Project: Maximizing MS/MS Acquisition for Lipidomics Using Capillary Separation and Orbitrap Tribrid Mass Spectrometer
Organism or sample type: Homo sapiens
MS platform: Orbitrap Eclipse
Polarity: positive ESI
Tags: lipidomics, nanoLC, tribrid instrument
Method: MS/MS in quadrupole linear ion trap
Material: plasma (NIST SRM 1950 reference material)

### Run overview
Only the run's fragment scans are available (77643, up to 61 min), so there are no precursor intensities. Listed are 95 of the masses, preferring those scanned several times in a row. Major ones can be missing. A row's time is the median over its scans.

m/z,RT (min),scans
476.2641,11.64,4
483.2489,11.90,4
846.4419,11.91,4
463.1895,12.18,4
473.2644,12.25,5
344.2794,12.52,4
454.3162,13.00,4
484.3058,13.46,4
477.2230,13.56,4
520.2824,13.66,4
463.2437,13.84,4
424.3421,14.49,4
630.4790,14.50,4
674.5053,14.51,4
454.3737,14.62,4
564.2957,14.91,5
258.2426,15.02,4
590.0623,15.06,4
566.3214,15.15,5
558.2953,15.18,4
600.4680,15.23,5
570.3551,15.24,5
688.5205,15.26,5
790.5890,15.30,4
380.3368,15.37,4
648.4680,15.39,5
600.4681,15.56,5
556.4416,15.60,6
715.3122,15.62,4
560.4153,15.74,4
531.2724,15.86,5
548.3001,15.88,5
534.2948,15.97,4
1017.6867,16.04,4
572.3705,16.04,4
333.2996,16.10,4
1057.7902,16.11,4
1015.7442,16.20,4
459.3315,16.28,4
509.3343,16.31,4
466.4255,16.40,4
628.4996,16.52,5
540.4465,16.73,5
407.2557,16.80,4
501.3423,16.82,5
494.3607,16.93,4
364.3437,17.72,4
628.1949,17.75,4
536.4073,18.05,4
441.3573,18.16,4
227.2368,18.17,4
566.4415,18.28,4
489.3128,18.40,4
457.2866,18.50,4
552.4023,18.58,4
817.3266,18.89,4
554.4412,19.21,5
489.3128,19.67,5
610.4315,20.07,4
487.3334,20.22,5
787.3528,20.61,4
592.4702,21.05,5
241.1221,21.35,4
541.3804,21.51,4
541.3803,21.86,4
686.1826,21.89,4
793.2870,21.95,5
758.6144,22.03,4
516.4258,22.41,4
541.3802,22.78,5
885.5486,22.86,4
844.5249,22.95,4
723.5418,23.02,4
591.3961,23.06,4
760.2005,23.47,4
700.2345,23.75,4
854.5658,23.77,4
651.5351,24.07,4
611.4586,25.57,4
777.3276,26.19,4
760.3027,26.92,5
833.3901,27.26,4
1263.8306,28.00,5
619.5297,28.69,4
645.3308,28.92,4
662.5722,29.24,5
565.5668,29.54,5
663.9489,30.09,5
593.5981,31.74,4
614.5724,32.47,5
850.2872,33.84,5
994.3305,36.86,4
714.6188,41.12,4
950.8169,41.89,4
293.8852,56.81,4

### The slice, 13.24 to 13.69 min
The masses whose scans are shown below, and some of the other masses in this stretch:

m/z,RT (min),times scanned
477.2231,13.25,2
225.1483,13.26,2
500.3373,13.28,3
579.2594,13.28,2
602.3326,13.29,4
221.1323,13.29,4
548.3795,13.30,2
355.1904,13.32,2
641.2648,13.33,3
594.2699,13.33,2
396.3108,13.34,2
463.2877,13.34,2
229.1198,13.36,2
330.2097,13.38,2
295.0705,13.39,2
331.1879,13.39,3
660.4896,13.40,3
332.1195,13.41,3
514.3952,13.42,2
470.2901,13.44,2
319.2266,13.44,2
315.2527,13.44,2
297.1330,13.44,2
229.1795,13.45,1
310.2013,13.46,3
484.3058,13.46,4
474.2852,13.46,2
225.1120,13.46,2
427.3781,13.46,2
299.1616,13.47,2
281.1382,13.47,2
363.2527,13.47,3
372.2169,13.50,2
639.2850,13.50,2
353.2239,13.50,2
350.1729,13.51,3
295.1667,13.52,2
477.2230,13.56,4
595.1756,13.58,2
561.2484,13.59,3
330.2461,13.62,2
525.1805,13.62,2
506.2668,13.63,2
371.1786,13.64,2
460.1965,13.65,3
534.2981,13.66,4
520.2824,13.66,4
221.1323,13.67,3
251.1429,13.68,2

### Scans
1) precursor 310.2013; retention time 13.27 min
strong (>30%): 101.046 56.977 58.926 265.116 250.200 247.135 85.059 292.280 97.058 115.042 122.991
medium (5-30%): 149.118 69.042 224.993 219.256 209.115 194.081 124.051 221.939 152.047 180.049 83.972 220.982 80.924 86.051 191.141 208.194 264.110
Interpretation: The ion is C17H28NO4+. Some main peaks are unassigned, so the spectrum may be mixed.

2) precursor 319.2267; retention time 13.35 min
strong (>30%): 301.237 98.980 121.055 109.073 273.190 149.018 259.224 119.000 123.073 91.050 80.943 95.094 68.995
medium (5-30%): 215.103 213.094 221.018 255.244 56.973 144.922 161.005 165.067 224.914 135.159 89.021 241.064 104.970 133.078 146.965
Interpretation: Tentative composition C20H31O3+.

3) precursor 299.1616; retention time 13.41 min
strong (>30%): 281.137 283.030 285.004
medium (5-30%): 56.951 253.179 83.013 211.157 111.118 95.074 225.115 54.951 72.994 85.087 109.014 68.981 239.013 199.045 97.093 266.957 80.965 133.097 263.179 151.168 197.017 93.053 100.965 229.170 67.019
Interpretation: Tentative composition C17H24NaO3+. Another ion of the same compound would help confirm this.

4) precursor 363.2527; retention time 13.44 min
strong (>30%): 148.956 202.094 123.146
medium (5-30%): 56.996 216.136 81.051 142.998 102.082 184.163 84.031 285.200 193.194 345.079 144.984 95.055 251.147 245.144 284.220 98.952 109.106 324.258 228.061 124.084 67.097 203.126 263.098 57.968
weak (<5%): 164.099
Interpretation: Tentative composition C22H35O4+. Some main peaks are unassigned, so the spectrum may be mixed.

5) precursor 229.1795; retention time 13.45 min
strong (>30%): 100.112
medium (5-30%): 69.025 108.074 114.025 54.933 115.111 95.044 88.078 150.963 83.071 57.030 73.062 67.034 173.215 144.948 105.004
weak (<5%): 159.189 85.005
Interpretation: Unassigned.

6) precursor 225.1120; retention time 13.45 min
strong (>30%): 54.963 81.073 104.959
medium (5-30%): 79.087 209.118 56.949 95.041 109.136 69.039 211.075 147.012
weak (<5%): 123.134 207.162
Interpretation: The ion is C12H17O4+. A better scan would help confirm this.

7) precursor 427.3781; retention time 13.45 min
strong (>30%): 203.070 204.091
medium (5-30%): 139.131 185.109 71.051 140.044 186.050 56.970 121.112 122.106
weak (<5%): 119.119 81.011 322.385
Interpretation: Tentative composition C26H51O4+. Some main peaks are unassigned, so the spectrum may be mixed.

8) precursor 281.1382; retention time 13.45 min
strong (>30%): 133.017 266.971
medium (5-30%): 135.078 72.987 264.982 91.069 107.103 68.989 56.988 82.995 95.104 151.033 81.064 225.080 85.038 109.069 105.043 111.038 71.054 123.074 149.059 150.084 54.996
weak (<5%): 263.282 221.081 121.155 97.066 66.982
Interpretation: The ion is C15H21O5+. A better scan would help confirm this. Some main peaks are unassigned, so the spectrum may be mixed.

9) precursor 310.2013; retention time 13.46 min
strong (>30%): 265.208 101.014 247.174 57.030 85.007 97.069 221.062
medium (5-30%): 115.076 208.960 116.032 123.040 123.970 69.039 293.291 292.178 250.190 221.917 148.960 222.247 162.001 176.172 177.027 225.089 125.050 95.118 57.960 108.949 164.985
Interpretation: Tentative composition C17H28NO4+. Some main peaks are unassigned, so the spectrum may be mixed.

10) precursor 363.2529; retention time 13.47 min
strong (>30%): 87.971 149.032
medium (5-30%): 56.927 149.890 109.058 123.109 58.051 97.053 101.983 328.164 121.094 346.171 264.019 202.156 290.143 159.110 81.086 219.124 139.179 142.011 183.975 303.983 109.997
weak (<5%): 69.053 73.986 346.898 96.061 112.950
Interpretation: Tentative composition C22H35O4+. A better scan would help confirm this. Some main peaks are unassigned, so the spectrum may be mixed.

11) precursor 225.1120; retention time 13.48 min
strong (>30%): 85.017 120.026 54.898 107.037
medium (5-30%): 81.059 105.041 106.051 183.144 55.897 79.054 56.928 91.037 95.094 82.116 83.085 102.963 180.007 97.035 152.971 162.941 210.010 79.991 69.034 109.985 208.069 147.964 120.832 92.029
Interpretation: The ion is C12H17O4+. A better scan would help confirm this. Some main peaks are unassigned, so the spectrum may be mixed.

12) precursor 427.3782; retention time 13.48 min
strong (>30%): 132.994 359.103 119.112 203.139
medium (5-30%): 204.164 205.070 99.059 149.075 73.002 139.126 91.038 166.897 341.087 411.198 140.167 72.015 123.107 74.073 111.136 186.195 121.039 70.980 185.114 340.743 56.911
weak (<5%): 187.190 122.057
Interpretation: Tentative composition C26H51O4+. A better scan would help confirm this. Some main peaks are unassigned, so the spectrum may be mixed.

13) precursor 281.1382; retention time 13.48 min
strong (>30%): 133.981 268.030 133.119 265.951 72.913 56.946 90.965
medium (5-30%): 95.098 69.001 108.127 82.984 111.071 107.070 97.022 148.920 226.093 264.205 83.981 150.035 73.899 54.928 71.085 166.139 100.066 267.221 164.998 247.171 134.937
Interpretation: The ion is C15H21O5+. A better scan would help confirm this. Some main peaks are unassigned, so the spectrum may be mixed.

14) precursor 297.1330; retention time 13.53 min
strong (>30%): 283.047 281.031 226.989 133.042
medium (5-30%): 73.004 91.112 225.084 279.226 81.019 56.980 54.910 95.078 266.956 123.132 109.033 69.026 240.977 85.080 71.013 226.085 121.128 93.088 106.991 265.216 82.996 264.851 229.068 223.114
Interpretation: Unknown.

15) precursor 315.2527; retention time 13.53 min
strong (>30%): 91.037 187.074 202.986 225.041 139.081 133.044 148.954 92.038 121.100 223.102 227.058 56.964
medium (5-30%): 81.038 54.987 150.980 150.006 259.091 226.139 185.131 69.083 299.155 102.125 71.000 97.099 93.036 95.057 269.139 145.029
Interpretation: Tentative composition C18H35O4+. Some main peaks are unassigned, so the spectrum may be mixed.

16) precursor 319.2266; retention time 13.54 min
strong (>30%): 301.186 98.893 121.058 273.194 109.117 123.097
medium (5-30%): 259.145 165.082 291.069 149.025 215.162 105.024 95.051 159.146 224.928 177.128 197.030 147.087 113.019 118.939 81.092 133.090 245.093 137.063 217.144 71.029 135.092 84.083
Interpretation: Tentative composition C20H31O3+. A better scan would help confirm this.

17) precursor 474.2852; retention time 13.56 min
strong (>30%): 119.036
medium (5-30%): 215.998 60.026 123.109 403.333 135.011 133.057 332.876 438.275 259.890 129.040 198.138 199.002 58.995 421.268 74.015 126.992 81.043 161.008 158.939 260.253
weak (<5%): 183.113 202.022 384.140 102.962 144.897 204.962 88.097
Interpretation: Tentative composition C27H40NO6+. Confidence 0.68.
Fragment ions:
- 119.036 C7H5NO+•
- 161.008 C5H5O6+

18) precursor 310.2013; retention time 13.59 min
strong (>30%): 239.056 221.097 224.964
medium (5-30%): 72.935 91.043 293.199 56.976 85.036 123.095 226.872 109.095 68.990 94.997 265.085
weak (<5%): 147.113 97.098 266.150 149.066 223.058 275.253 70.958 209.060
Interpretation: Tentative composition C17H28NO4+. Some main peaks are unassigned, so the spectrum may be mixed.

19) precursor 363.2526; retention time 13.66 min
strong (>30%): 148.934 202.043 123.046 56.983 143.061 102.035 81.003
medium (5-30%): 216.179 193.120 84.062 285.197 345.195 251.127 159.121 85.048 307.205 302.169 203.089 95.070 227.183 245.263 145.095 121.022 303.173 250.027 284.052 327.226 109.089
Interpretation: Tentative composition C22H35O4+. Some main peaks are unassigned, so the spectrum may be mixed.

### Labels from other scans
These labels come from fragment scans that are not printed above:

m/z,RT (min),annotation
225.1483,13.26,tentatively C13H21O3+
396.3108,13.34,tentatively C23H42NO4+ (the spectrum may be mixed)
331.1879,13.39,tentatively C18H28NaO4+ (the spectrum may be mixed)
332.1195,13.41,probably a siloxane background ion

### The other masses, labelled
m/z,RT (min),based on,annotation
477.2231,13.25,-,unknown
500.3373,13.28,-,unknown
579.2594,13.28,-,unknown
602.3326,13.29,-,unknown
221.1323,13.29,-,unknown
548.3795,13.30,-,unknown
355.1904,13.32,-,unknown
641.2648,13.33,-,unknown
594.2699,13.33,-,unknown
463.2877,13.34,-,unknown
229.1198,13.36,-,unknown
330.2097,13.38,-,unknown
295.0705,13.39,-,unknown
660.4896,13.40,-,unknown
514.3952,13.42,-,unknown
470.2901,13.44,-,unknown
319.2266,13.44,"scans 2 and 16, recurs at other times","tentatively C20H31O3+ (perhaps background, or a peak's tail)"
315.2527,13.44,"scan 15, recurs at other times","tentatively C18H35O4+ (the spectrum may be mixed) (perhaps background, or a peak's tail)"
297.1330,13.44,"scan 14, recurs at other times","unknown (perhaps background, or a peak's tail)"
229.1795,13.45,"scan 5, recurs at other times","unknown (perhaps background, or a peak's tail)"
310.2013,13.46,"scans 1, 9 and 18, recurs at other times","probably C17H28NO4+ (the spectrum may be mixed) (perhaps background, or a peak's tail)"
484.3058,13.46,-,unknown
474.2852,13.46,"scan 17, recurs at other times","tentatively C27H40NO6+ (perhaps background, or a peak's tail)"
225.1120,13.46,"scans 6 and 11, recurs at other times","probably C12H17O4+ (perhaps background, or a peak's tail)"
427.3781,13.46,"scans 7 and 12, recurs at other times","tentatively C26H51O4+ (the spectrum may be mixed) (perhaps background, or a peak's tail)"
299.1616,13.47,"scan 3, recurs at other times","tentatively C17H24NaO3+ (perhaps background, or a peak's tail)"
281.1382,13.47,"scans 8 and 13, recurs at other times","probably C15H21O5+ (the spectrum may be mixed) (perhaps background, or a peak's tail)"
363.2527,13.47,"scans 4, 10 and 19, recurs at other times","tentatively C22H35O4+ (the spectrum may be mixed) (perhaps background, or a peak's tail)"
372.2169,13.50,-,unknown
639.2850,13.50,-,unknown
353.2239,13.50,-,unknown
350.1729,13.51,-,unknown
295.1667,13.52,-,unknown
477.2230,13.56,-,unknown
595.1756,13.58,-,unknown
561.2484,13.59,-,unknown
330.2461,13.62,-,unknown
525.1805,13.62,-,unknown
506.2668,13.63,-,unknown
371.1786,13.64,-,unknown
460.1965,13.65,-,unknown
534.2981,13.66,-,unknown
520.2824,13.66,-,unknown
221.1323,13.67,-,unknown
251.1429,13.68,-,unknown